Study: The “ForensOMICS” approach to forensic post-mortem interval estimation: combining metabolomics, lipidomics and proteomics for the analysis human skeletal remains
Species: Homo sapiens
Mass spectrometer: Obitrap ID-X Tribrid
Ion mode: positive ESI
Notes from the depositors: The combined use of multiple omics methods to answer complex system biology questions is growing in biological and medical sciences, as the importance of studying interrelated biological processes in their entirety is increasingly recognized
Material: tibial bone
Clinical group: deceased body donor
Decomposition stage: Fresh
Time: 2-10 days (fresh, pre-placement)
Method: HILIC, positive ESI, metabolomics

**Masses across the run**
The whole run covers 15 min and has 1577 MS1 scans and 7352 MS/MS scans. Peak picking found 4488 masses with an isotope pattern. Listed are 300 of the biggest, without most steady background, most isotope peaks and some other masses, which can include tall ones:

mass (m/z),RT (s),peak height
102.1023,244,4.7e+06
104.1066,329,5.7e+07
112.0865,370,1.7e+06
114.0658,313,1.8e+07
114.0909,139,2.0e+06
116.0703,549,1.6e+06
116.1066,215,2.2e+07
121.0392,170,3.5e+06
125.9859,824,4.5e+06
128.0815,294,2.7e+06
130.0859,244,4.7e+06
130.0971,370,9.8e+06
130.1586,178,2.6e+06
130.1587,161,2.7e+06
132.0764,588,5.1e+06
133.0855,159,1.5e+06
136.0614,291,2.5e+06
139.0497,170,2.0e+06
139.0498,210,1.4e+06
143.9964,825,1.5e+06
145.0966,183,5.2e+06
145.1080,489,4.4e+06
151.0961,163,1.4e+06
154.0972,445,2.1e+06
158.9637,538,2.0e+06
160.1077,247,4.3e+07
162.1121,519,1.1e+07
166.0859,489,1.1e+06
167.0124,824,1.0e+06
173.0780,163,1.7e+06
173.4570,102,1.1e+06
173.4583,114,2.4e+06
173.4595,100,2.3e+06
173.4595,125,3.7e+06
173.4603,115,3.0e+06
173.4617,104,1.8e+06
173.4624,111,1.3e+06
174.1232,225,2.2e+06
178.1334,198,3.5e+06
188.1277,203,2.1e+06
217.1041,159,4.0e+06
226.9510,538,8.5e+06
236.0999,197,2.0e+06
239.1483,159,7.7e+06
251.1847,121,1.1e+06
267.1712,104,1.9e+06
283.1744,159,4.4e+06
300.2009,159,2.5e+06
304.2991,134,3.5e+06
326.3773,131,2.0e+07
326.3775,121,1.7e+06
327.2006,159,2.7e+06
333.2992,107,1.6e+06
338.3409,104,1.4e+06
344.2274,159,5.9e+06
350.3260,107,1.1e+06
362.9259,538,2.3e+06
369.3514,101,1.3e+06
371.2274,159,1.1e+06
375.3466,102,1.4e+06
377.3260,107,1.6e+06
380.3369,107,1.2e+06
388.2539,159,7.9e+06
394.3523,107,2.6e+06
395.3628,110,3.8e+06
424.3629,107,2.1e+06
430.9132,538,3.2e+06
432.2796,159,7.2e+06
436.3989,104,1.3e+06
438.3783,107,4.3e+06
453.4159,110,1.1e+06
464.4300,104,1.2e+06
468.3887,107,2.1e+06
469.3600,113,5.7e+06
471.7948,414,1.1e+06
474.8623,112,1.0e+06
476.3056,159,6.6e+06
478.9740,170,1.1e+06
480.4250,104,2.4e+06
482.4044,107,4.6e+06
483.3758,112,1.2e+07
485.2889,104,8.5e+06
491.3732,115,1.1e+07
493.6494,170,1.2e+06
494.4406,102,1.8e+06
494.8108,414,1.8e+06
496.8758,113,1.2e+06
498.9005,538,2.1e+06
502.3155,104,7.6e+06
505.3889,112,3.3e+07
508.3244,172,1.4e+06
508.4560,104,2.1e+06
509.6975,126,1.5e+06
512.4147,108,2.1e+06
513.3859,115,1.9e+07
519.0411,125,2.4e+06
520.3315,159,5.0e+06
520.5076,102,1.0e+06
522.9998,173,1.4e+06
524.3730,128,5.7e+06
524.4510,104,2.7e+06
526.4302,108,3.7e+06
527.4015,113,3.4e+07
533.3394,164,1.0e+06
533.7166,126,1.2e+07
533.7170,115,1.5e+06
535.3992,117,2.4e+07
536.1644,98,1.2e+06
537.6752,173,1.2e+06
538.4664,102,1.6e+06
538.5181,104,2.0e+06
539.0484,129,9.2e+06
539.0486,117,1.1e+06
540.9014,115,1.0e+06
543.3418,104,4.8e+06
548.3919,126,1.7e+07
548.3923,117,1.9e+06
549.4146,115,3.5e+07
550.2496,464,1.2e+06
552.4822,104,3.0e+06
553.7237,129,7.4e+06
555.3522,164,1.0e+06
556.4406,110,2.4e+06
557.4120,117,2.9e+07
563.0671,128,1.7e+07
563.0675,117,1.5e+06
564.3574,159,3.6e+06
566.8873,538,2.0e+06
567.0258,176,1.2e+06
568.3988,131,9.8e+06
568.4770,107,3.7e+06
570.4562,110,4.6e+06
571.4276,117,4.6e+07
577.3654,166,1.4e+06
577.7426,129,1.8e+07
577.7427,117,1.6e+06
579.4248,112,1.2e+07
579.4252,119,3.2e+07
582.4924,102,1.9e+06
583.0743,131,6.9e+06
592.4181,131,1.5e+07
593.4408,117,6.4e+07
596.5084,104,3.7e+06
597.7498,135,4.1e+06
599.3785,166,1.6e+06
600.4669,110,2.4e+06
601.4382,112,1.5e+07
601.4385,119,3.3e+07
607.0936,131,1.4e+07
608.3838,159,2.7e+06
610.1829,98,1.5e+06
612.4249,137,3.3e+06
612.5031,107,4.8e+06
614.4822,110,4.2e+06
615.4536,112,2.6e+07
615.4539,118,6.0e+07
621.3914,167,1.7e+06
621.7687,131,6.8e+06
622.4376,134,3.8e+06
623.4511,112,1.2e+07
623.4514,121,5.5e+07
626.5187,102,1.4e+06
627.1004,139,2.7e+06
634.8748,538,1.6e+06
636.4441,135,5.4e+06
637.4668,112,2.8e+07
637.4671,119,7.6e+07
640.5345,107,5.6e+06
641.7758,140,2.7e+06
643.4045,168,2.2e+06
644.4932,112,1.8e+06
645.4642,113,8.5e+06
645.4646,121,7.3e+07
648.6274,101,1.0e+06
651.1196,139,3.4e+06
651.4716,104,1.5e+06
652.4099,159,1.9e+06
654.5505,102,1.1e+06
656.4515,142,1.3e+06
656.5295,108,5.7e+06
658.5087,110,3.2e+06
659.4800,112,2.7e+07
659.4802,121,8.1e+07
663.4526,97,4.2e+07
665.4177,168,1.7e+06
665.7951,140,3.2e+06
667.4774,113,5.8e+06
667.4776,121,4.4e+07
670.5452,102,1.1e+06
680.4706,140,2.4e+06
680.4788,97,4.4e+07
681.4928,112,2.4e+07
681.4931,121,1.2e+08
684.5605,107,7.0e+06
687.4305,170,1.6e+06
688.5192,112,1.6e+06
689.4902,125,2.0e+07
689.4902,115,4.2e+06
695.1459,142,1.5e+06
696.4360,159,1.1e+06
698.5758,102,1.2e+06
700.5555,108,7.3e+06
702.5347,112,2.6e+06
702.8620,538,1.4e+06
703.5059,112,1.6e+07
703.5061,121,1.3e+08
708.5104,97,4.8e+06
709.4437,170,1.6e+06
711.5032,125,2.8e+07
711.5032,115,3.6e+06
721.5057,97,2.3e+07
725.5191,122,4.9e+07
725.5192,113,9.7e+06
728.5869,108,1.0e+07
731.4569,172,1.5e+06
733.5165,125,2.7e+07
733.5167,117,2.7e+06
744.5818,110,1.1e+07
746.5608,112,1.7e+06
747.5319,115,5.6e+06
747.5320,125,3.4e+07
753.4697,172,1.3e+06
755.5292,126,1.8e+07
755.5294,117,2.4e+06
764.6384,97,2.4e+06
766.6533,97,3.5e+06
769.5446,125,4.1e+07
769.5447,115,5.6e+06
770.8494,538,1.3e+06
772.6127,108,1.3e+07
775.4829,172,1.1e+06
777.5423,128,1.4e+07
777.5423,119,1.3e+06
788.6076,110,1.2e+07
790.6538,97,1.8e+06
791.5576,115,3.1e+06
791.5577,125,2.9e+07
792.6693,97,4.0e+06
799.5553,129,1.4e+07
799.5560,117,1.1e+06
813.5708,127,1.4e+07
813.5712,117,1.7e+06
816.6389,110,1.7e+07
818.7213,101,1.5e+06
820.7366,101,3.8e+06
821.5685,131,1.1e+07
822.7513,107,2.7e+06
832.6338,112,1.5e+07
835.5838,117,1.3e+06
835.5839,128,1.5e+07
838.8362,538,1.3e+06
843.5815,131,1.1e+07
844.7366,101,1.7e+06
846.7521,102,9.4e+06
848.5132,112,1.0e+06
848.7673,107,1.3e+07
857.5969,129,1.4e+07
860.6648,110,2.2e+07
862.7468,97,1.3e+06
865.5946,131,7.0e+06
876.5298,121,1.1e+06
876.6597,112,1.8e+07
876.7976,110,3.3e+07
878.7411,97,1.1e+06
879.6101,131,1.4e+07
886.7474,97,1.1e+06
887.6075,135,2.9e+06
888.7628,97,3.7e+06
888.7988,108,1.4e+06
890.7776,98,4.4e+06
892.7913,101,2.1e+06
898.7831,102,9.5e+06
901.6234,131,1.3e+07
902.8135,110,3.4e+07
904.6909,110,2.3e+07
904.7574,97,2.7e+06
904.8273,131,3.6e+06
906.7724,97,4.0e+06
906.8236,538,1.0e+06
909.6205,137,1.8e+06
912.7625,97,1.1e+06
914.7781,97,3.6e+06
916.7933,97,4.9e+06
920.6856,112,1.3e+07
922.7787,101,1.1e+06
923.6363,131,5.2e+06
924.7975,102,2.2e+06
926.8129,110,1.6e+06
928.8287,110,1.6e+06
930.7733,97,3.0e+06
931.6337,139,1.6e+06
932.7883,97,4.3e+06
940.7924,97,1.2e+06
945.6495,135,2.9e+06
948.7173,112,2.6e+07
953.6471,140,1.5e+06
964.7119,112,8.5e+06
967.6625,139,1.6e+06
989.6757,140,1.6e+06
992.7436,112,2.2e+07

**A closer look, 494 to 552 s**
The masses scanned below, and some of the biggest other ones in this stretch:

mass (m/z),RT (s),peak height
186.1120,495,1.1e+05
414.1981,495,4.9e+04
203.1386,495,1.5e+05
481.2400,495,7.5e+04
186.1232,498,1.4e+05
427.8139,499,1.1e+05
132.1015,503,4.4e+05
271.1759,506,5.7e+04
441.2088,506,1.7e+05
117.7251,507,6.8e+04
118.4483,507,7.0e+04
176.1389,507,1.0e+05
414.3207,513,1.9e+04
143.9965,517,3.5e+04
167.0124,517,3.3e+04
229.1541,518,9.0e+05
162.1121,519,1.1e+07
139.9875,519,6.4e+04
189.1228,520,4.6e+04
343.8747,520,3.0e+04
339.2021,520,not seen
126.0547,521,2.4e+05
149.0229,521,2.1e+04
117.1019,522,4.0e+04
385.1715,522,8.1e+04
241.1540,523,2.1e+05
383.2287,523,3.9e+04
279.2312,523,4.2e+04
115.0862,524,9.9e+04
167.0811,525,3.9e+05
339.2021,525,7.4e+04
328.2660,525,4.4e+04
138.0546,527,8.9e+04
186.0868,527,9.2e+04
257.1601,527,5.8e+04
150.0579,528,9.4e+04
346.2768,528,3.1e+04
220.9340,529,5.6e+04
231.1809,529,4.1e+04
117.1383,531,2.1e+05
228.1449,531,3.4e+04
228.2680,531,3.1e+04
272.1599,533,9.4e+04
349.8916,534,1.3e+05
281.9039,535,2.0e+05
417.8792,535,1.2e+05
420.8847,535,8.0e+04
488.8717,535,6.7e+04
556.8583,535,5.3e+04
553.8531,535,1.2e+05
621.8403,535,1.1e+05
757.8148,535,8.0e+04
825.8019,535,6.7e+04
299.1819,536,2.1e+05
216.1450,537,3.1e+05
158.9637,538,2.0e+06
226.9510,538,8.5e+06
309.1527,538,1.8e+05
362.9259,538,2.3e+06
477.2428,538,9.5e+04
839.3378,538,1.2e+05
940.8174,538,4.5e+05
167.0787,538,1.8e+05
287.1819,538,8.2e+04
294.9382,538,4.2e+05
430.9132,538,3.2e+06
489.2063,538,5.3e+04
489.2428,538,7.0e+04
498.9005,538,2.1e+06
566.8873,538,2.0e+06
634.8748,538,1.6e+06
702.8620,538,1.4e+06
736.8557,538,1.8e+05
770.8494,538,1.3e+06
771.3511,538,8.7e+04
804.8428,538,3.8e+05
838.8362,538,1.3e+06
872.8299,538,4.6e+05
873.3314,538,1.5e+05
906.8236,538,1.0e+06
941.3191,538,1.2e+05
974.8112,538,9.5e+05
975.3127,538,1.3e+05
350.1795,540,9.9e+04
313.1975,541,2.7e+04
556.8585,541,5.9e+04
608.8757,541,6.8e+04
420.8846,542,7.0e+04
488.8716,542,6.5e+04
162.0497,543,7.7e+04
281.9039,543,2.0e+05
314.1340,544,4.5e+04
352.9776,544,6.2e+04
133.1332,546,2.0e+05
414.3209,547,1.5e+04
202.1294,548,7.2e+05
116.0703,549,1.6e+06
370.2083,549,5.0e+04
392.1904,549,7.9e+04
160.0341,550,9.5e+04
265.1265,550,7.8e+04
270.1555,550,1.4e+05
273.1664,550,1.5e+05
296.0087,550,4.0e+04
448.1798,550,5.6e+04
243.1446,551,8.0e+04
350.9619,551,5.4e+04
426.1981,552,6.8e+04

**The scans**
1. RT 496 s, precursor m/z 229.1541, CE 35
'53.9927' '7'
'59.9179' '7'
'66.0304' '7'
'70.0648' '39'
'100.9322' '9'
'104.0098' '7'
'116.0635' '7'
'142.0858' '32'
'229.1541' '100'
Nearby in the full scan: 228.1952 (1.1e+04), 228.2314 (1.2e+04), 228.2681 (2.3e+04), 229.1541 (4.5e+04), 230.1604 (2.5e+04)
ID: Best ion formula, uncertain: C11H21N2O3+. (p = 0.71).
Possible structures for C11H20N2O3 [M+H]+ (probability): CC(C)NC(=O)C1CCCN1C(=O)C(C)O 0.09; Pro-ile, CCC(C)C(NC(=O)C1CCCN1)C(=O)O 0.03; something else 0.88
Annotated peaks: 229.1541 = precursor; 142.0858 = C7H12NO2+; 70.0648 = C4H8N+

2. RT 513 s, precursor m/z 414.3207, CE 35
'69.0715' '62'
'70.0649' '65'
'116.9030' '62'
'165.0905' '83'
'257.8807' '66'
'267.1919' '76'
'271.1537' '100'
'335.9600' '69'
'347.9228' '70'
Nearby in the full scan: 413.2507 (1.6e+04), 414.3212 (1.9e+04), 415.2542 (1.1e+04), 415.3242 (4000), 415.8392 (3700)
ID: Best ion formula, uncertain: C23H44NO5+. Some main peaks are unassigned, so the spectrum may be mixed.

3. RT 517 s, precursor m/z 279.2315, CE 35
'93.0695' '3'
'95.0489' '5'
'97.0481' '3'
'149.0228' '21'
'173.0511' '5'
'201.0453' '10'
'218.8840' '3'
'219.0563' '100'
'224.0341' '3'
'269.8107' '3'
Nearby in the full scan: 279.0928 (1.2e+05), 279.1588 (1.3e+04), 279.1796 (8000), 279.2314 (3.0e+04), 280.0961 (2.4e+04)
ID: Best ion formula, uncertain: C18H31O2+. Another ion of the same compound would help confirm this. Some main peaks are unassigned, so the spectrum may be mixed. The spectrum may be mixed.

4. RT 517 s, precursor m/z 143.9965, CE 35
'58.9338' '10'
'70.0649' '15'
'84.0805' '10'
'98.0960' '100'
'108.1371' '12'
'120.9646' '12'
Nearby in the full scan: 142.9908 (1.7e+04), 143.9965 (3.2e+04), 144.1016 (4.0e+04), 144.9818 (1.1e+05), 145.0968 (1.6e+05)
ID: No confident match or formula. The spectrum may be mixed.

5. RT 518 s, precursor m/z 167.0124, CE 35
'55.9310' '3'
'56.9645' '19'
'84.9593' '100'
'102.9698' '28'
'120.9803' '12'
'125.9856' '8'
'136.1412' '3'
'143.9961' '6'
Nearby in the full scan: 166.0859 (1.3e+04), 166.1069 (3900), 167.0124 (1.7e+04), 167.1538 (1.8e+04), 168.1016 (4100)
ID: Likely inorganic or metal-containing ion. (p = 0.80) The spectrum may be mixed.

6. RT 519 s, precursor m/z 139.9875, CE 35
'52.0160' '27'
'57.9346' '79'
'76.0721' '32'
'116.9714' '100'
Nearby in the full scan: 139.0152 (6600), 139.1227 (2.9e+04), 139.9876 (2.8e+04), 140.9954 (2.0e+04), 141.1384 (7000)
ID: Likely inorganic or metal-containing ion. (p = 0.65)

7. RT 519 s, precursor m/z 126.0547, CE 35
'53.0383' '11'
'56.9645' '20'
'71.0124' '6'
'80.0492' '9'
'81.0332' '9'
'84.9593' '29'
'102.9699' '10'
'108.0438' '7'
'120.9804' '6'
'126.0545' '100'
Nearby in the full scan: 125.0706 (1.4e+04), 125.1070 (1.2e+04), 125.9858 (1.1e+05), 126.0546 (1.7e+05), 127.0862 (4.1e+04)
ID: C6H8NO2+; most likely C6H7NO2 as [M+H]+. No structure assigned.

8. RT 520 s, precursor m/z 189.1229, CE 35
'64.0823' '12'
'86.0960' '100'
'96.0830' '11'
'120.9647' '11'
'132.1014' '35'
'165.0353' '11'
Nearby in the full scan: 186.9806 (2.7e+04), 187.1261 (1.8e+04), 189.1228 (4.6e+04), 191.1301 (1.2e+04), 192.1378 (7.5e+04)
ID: Tentatively Gly-Leu, CC(C)CC(NC(=O)CN)C(=O)O or a related isomer (C8H16N2O3, [M+H]+). (p = 0.56).
Annotated peaks: 132.1014 = C6H14NO2+; 86.0960 = C5H12N+

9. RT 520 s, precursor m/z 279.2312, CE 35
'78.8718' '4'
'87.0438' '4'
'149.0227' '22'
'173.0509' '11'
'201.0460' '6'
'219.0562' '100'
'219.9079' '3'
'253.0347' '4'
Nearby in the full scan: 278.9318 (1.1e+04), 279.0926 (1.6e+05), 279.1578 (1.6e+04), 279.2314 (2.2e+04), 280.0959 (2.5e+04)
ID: Best ion formula, uncertain: C18H31O2+. The call may need more than this one scan. The spectrum may be mixed.

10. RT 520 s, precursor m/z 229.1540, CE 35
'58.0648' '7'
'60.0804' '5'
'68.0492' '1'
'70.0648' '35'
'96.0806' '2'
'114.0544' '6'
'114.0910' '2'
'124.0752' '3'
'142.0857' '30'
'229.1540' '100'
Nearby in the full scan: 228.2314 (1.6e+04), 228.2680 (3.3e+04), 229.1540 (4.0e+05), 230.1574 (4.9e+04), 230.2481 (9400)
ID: Tentatively Tmap, CC(C(=O)N1CCCC1C(=O)[O-])[N+](C)(C)C (C11H21N2O3, [M]+). (p = 0.70). Likely class: Carboxylic acids and derivatives.
Possible structures for C11H20N2O3 [M]+ (probability): Tmap, CC(C(=O)N1CCCC1C(=O)[O-])[N+](C)(C)C 0.70; something else 0.30
Annotated peaks: 229.1540 = precursor; 142.0857 = C7H12NO2+; 124.0752 = C7H10NO+; 114.0910 = C6H12NO+; 114.0544 = C5H8NO2+; 96.0806 = C6H10N+; 70.0648 = C4H8N+; 68.0492 = C4H6N+; 60.0804 = C3H10N+; 58.0648 = C3H8N+

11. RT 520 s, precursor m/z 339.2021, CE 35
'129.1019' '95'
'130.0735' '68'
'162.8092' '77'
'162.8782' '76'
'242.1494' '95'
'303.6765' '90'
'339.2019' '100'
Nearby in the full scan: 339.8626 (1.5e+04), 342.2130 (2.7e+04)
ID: C16H27N4O4+; most likely C16H26N4O4 as [M+H]+. No structure assigned. (p = 0.87). Likely class: Carboxylic acids and derivatives. This scan alone may not settle the call.
Annotated peaks: 339.2019 = precursor; 242.1494 = C11H20N3O3+; 129.1019 = C6H13N2O+

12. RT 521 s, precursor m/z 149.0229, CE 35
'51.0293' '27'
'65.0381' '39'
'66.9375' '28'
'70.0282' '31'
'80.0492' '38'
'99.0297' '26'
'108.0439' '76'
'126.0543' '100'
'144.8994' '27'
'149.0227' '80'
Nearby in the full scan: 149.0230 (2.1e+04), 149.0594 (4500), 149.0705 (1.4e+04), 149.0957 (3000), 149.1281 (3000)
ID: Best ion formula, uncertain: C8H5O3+. The call may need more than this one scan. Some main peaks are unassigned, so the spectrum may be mixed. The spectrum may be mixed.

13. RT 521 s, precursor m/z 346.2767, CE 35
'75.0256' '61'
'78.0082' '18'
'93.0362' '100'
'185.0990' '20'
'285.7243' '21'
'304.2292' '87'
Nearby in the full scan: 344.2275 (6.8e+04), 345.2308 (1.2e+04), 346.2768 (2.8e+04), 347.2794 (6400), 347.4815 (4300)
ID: Best ion formula, uncertain: C19H40NO2S+. This scan alone may not settle the call. (p = 0.70).
Annotated peaks: 304.2292 = C16H34NO2S+; 185.0990 = C10H17OS+; 93.0362 = C3H9OS+; 75.0256 = C3H7S+

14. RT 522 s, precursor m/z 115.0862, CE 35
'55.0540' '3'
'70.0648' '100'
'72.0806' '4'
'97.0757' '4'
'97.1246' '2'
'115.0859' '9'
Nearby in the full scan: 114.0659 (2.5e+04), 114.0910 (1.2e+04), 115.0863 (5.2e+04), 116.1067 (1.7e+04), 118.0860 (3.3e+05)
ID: C5H11N2O+; most likely C5H10N2O as [M+H]+. No structure assigned. (p = 0.75). Likely class: Carboxylic acids and derivatives.
Possible structures (probability): 3-aminopiperidin-2-one, NC1CCCNC1=O as [M+H]+ 0.28; Ornithine, NCCCC(N)C(=O)O as [M+H-H2O]+ 0.18; something else 0.54
Annotated peaks: 115.0859 = precursor; 97.0757 = C5H9N2+; 72.0806 = C4H10N+; 70.0648 = C4H8N+

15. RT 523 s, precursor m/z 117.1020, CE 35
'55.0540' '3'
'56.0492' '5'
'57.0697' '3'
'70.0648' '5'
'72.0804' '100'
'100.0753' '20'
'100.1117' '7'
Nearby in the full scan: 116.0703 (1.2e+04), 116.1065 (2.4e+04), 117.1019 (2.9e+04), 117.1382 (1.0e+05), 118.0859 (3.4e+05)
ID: Composition C5H13N2O+; not identified further. (p = 1.00).
Possible structures for C5H12N2O [M+H]+ (probability): N-(4-aminobutyl)formamide, NCCCCNC=O (in silico) 0.13; something else 0.87
Annotated peaks: 100.0753 = C5H10NO+; 72.0804 = C4H10N+; 70.0648 = C4H8N+; 56.0492 = C3H6N+

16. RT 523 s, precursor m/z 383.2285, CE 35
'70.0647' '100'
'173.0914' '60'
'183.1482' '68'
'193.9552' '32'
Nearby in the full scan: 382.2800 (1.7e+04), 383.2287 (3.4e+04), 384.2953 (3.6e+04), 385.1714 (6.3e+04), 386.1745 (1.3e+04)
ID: C18H31N4O5+; most likely C18H30N4O5 as [M+H]+. No structure assigned. (p = 0.98). Likely class: Polypeptides.
Annotated peaks: 183.1482 = C10H19N2O+; 173.0914 = C7H13N2O3+; 70.0647 = C4H8N+

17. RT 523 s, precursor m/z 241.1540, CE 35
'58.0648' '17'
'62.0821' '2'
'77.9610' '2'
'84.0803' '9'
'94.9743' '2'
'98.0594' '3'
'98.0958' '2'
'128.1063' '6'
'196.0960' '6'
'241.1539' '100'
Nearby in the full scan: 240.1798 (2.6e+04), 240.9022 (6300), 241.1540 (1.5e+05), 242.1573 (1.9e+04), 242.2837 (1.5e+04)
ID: Composition C12H21N2O3+; not identified further. (p = 1.00). Likely class: Carboxylic acids and derivatives.
Annotated peaks: 241.1539 = precursor; 196.0960 = C10H14NO3+; 128.1063 = C7H14NO+; 98.0958 = C6H12N+; 98.0594 = C5H8NO+; 84.0803 = C5H10N+; 58.0648 = C3H8N+

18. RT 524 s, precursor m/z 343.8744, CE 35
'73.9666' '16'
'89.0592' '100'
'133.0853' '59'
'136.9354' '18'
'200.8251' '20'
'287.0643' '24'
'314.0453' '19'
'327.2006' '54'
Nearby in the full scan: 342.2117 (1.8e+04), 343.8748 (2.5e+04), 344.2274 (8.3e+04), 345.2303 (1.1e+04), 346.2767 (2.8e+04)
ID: No annotation. The spectrum may be mixed.

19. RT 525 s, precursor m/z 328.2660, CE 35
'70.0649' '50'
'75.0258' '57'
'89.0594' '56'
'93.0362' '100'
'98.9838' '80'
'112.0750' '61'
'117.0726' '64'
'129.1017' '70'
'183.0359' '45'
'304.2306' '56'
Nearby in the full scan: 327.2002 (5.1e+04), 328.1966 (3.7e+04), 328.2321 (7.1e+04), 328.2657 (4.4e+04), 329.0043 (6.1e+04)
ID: Best ion formula, uncertain: C19H38NOS+. Another ion of the same compound would help confirm this. Some main peaks are unassigned, so the spectrum may be mixed. The spectrum may be mixed.

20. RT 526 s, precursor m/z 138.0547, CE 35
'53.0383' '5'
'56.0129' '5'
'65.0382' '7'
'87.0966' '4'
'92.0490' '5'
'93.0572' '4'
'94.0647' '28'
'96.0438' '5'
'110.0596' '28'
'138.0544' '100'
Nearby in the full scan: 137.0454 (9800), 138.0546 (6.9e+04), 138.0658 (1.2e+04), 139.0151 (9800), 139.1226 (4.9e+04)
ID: Composition C7H8NO2+; not identified further. (p = 1.00). Likely class: Pyridines and derivatives.
Annotated peaks: 138.0544 = precursor; 110.0596 = C6H8NO+; 96.0438 = C5H6NO+; 94.0647 = C6H8N+; 93.0572 = C6H7N+•; 92.0490 = C6H6N+; 65.0382 = C5H5+; 56.0129 = C2H2NO+; 53.0383 = C4H5+

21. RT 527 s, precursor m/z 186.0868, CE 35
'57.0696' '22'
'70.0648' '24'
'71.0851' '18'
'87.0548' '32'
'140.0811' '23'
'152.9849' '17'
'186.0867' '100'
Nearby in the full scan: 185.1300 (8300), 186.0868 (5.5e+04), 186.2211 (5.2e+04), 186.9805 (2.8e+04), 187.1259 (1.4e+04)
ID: Best ion formula, uncertain: C7H12N3O3+. (p = 0.72).
Annotated peaks: 186.0867 = precursor; 140.0811 = C6H10N3O+; 87.0548 = C3H7N2O+; 71.0851 = C5H11+; 70.0648 = C4H8N+; 57.0696 = C4H9+

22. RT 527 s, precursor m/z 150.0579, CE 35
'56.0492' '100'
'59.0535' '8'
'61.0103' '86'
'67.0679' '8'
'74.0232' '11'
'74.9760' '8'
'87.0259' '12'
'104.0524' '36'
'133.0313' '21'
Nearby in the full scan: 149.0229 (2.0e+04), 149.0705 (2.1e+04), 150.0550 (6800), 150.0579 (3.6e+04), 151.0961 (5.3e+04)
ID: Neutral formula C5H11NO2S ([M+H]+); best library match Methionine, SMILES CSCCC(N)C(=O)O. Class: Organic acids and derivatives > Carboxylic acids and derivatives.
Annotated peaks: 133.0313 = C5H9O2S+; 104.0524 = C4H10NS+; 87.0259 = C4H7S+; 74.0232 = C2H4NO2+; 61.0103 = C2H5S+; 56.0492 = C3H6N+

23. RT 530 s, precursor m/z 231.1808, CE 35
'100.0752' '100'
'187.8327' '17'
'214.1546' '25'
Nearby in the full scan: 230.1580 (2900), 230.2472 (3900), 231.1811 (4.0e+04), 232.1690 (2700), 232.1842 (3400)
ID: Composition C10H23N4O2+; not identified further. (p = 0.96).
Annotated peaks: 214.1546 = C10H20N3O2+; 100.0752 = C5H10NO+

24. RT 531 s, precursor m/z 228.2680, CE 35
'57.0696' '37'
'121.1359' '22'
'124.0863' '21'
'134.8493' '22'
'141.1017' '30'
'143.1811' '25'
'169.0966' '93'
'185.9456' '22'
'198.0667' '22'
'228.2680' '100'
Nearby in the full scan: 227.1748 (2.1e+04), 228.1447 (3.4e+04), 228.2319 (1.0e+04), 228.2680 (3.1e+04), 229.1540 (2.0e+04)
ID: Best ion formula, uncertain: C15H34N+. Some main peaks are unassigned, so the spectrum may be mixed. The spectrum may be mixed.

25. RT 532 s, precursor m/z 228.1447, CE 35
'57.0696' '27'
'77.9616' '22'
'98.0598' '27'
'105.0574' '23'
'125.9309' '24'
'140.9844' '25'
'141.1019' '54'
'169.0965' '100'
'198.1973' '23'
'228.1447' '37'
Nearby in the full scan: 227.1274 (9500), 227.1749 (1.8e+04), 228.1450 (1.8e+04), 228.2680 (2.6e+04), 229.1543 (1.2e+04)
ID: C9H18N5O2+; most likely C9H17N5O2 as [M+H]+. No structure assigned. (p = 0.93) Likely class: Carboxylic acids and derivatives. This scan alone may not settle the call. The spectrum may be mixed.
Possible structures for C9H17N5O2 [M+H]+ (probability): CC1NC(=O)C(CCCNC(=N)N)NC1=O (in silico) 0.14; something else 0.86
Annotated peaks: 228.1447 = precursor; 169.0965 = C8H13N2O2+; 141.1019 = C7H13N2O+; 105.0574 = C7H7N+•; 98.0598 = C5H8NO+; 57.0696 = C4H9+

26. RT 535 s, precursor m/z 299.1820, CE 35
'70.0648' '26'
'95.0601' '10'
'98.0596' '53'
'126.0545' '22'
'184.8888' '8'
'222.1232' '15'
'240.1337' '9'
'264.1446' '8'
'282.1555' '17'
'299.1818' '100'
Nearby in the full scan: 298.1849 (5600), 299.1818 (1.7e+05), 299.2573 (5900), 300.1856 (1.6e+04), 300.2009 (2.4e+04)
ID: C12H23N6O3+; most likely C12H22N6O3 as [M+H]+. No structure assigned. (p = 0.90). Likely class: Carboxylic acids and derivatives.
Possible structures for C12H22N6O3 [M+H]+ (probability): NC(=O)C(CCCN=C(N)N)NC(=O)CN1CCCC1=O (in silico) 0.09; NC(=O)C(CCCN=C(N)N)NC(=O)C1CCCN1C=O (in silico) 0.05; something else 0.86
Annotated peaks: 299.1818 = precursor; 282.1555 = C12H20N5O3+; 264.1446 = C12H18N5O2+; 240.1337 = C11H18N3O3+; 222.1232 = C11H16N3O2+; 126.0545 = C6H8NO2+; 98.0596 = C5H8NO+; 95.0601 = C5H7N2+; 70.0648 = C4H8N+

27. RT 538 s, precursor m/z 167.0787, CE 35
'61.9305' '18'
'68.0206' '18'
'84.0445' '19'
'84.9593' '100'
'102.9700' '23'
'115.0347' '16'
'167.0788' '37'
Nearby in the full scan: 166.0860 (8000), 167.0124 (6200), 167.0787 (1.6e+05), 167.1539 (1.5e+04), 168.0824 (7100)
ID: Likely inorganic or metal-containing ion. This scan alone may not settle the call. (p = 0.78)

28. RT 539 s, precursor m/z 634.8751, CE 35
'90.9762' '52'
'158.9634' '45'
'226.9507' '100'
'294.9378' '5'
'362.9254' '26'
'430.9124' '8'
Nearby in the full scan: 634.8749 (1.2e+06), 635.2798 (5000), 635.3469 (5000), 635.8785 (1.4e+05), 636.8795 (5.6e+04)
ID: Likely salt cluster ion. (p = 0.80)

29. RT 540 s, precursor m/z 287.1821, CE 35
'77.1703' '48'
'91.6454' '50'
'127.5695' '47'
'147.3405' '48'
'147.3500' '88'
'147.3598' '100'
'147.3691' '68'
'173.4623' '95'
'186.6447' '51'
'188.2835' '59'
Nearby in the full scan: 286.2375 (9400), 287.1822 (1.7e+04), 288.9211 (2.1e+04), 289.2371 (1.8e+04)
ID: Composition C11H23N6O3+; not identified further. This scan alone may not settle the call. Some main peaks are unassigned, so the spectrum may be mixed.

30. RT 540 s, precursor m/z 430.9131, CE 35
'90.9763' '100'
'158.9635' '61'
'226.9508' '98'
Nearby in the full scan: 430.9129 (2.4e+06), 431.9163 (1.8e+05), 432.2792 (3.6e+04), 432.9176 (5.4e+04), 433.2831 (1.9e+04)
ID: Likely salt cluster ion. (p = 0.84)

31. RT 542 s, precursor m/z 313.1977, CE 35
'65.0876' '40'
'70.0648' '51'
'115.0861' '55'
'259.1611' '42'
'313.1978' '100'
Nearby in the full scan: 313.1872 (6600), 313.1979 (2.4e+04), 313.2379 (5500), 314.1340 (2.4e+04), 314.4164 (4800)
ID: C13H25N6O3+; most likely C13H24N6O3 as [M+H]+. No structure assigned. (p = 0.89). Likely class: Carboxylic acids and derivatives. This scan alone may not settle the call.
Possible structures for C13H24N6O3 [M+H]+ (probability): NC(=O)C1CCCN1C(=O)CNC(=O)CCCCN=C(N)N (in silico) 0.17; something else 0.83
Annotated peaks: 313.1978 = precursor; 115.0861 = C5H11N2O+; 70.0648 = C4H8N+

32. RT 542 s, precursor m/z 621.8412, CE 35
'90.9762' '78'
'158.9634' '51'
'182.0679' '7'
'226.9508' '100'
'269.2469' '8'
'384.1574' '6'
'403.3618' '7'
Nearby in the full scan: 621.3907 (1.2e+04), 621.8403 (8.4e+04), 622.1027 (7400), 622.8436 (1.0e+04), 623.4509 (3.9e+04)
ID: Likely inorganic or metal-containing ion. (p = 0.80)

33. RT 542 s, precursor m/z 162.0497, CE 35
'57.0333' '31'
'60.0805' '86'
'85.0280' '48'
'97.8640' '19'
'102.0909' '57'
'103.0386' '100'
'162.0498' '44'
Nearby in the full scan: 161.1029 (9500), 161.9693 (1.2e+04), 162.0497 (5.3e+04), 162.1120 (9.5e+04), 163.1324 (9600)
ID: Not annotated. The spectrum may be mixed.

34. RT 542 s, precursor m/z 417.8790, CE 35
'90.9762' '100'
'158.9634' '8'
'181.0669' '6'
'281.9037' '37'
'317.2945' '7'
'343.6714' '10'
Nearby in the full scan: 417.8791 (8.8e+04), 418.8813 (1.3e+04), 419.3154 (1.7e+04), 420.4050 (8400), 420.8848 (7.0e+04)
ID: Likely inorganic or metal-containing ion. This scan alone may not settle the call. (p = 0.78)

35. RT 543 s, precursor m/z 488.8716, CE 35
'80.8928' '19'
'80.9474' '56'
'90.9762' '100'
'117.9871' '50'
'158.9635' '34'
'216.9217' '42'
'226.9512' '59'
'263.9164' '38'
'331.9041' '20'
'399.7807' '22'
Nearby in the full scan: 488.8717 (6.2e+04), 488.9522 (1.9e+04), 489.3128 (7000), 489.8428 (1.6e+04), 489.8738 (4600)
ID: Likely inorganic or metal-containing ion. (p = 0.80)

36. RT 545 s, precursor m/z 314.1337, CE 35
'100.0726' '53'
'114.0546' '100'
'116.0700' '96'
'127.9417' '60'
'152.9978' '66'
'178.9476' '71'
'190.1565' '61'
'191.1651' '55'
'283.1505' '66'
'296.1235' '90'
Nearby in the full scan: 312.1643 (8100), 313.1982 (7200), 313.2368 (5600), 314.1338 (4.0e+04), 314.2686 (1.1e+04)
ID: Best ion formula, uncertain: C13H20N3O6+. This scan alone may not settle the call.

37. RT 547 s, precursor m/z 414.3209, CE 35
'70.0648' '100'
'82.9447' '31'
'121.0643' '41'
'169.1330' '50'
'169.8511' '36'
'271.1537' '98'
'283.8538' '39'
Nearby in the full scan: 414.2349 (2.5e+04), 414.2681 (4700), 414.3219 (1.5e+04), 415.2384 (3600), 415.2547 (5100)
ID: Best ion formula, uncertain: C23H44NO5+. This scan alone may not settle the call. (p = 0.75) The spectrum may be mixed.
Annotated peaks: 271.1537 = C14H23O5+; 121.0643 = C8H9O+; 70.0648 = C4H8N+

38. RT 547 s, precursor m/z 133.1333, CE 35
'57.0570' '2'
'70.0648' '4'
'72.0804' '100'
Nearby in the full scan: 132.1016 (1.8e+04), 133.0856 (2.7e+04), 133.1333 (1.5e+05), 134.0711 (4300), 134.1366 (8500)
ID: Composition C6H17N2O+; not identified further. (p = 1.00). Likely class: Organonitrogen compounds.
Annotated peaks: 72.0804 = C4H10N+; 70.0648 = C4H8N+

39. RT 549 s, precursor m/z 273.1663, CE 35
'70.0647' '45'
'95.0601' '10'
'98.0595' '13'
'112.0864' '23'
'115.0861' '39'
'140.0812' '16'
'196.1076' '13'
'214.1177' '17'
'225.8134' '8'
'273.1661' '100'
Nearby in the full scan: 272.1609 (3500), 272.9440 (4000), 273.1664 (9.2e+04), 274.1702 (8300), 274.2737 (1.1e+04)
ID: C10H21N6O3+; most likely C10H20N6O3 as [M+H]+. No structure assigned. (p = 0.97). Likely class: Carboxylic acids and derivatives.
Annotated peaks: 273.1661 = precursor; 214.1177 = C9H16N3O3+; 196.1076 = C9H14N3O2+; 140.0812 = C6H10N3O+; 115.0861 = C5H11N2O+; 112.0864 = C5H10N3+; 98.0595 = C5H8NO+; 95.0601 = C5H7N2+; 70.0647 = C4H8N+

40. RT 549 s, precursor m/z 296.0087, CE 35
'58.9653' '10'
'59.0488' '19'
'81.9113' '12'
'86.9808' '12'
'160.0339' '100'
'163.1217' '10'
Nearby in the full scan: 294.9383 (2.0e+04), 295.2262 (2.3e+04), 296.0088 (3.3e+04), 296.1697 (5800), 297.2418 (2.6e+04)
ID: Unknown.

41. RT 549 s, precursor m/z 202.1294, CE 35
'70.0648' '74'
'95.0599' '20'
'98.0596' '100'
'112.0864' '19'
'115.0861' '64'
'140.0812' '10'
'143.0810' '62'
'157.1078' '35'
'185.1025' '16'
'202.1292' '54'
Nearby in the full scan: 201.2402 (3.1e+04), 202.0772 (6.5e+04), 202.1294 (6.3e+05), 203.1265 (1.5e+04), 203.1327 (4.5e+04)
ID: C7H16N5O2+; most likely C7H15N5O2 as [M+H]+. No structure assigned. (p = 0.99). Likely class: Carboxylic acids and derivatives.
Possible structures for C7H15N5O2 [M+H]+ (probability): NC(N)=NCCCC(N)C(=O)NC=O (in silico) 0.08; 5-(diaminomethylideneamino)-2-formamidopentanamide, NC(=O)C(CCCN=C(N)N)NC=O (in silico) 0.07; 2-(diaminomethylideneamino)-5-formamidopentanamide, NC(=O)C(CCCNC=O)N=C(N)N 0.03; something else 0.82
Annotated peaks: 202.1292 = precursor; 185.1025 = C7H13N4O2+; 157.1078 = C6H13N4O+; 143.0810 = C6H11N2O2+; 140.0812 = C6H10N3O+; 115.0861 = C5H11N2O+; 112.0864 = C5H10N3+; 98.0596 = C5H8NO+; 95.0599 = C5H7N2+; 70.0648 = C4H8N+

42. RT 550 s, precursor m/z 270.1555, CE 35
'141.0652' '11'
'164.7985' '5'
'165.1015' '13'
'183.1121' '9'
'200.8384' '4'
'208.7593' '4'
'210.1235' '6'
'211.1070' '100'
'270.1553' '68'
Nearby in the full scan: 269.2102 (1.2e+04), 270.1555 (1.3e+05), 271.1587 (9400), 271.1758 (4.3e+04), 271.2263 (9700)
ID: C11H20N5O3+; most likely C11H19N5O3 as [M+H]+. No structure assigned. (p = 0.95).
Possible structures for C11H19N5O3 [M+H]+ (probability): N=C(N)NCCCC1NC(=O)C2CC(O)CN2C1=O (in silico) 0.15; NC(N)=NCCCC1NC2CCC(C(=O)O)N2C1=O (in silico) 0.03; something else 0.82
Annotated peaks: 270.1553 = precursor; 211.1070 = C10H15N2O3+; 210.1235 = C10H16N3O2+; 183.1121 = C9H15N2O2+; 165.1015 = C9H13N2O+; 141.0652 = C6H9N2O2+

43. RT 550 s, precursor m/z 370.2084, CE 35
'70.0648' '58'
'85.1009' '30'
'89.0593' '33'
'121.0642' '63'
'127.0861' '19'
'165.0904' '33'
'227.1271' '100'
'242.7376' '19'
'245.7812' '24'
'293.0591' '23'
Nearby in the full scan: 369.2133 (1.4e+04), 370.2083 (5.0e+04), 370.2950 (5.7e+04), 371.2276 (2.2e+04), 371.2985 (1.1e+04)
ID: Unknown. The spectrum may be mixed.

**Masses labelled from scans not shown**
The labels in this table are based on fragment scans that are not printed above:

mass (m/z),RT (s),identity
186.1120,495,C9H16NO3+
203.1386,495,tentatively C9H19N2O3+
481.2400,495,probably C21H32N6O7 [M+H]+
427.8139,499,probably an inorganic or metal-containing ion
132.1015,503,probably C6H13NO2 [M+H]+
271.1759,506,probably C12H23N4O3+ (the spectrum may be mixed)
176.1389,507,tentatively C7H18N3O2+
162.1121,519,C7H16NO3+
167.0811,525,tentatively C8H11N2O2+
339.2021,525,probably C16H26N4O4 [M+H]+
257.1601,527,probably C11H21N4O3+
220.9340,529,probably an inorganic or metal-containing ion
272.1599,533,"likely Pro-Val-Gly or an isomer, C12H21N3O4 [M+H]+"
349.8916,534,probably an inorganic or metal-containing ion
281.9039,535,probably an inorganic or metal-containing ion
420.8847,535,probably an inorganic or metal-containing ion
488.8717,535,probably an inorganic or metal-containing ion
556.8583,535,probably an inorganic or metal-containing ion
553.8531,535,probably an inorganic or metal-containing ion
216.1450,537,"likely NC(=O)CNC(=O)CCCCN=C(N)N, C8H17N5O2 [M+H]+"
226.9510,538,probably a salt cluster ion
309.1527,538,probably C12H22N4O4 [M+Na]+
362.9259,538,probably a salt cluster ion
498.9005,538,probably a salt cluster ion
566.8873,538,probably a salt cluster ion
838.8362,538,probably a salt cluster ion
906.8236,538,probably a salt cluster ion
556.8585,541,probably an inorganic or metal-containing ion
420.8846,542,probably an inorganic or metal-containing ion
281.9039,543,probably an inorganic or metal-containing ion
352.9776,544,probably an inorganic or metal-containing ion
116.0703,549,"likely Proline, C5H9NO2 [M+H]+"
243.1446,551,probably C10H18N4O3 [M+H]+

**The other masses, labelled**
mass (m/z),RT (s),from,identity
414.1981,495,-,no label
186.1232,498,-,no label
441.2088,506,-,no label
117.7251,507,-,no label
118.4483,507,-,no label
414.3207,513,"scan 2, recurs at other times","tentatively C23H44NO5+ (the spectrum may be mixed) (perhaps background, or a peak's tail)"
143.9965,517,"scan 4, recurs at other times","no label (perhaps background, or a peak's tail)"
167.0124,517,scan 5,probably an inorganic or metal-containing ion
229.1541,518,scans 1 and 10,"tentatively Tmap, C11H21N2O3 [M]+"
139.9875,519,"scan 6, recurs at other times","probably an inorganic or metal-containing ion (perhaps background, or a peak's tail)"
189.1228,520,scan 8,"tentatively Gly-Leu or an isomer, C8H16N2O3 [M+H]+"
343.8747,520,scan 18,no label
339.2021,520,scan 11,"probably C16H26N4O4 [M+H]+ (not in the survey scan, so doubtful)"
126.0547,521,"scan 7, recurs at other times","probably C6H7NO2 [M+H]+ (perhaps background, or a peak's tail)"
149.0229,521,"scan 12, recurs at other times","tentatively C8H5O3+ (the spectrum may be mixed) (perhaps background, or a peak's tail)"
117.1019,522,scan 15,C5H13N2O+
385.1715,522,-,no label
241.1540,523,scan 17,C12H21N2O3+
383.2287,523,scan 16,probably C18H30N4O5 [M+H]+
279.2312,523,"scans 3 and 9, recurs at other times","tentatively C18H31O2+ (the spectrum may be mixed) (perhaps background, or a peak's tail)"
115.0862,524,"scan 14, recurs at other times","probably C5H10N2O [M+H]+ (perhaps background, or a peak's tail)"
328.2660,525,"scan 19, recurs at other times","tentatively C19H38NOS+ (the spectrum may be mixed) (perhaps background, or a peak's tail)"
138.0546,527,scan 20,C7H8NO2+
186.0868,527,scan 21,tentatively C7H12N3O3+
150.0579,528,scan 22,"putatively Methionine, C5H11NO2S [M+H]+"
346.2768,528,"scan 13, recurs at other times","tentatively C19H40NO2S+ (perhaps background, or a peak's tail)"
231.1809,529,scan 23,C10H23N4O2+
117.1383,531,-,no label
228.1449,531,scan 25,probably C9H17N5O2 [M+H]+ (the spectrum may be mixed)
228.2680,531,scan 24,tentatively C15H34N+ (the spectrum may be mixed)
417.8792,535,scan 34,probably an inorganic or metal-containing ion
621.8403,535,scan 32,probably an inorganic or metal-containing ion
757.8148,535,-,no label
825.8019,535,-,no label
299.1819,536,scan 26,probably C12H22N6O3 [M+H]+
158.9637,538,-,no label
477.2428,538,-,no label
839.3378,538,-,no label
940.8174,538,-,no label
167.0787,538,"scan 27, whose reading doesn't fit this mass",no label
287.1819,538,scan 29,probably C11H23N6O3+ (the spectrum may be mixed)
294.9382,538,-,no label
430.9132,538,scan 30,probably a salt cluster ion
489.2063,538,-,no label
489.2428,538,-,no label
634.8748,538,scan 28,probably a salt cluster ion
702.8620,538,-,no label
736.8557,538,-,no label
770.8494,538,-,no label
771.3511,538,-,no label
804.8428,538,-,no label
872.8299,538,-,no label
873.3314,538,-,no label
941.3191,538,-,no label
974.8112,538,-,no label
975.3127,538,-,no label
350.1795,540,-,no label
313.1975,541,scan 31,probably C13H24N6O3 [M+H]+
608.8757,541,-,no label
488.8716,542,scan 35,probably an inorganic or metal-containing ion
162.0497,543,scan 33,no label
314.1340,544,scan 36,tentatively C13H20N3O6+
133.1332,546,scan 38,C6H17N2O+
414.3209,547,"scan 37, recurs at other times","tentatively C23H44NO5+ (the spectrum may be mixed) (perhaps background, or a peak's tail)"
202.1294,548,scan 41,probably C7H15N5O2 [M+H]+
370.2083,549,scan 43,no label
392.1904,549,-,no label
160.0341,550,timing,probably [M+2Na-H]+ of the molecule that gives 116.0703 (likely Proline)
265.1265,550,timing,probably [M+Na]+ of the molecule that gives 243.1446 (C10H18N4O3)
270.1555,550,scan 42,probably C11H19N5O3 [M+H]+
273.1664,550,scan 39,probably C10H20N6O3 [M+H]+
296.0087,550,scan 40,no label
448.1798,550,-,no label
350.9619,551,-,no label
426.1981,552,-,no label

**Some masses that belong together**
- At 549 s, 2 masses probably come from one molecule, likely Proline (C5H9NO2): 116.0703 [M+H]+ and 160.0341 [M+2Na-H]+.
- At 551 s, 2 masses probably come from one molecule, C10H18N4O3: 243.1446 [M+H]+ and 265.1265 [M+Na]+.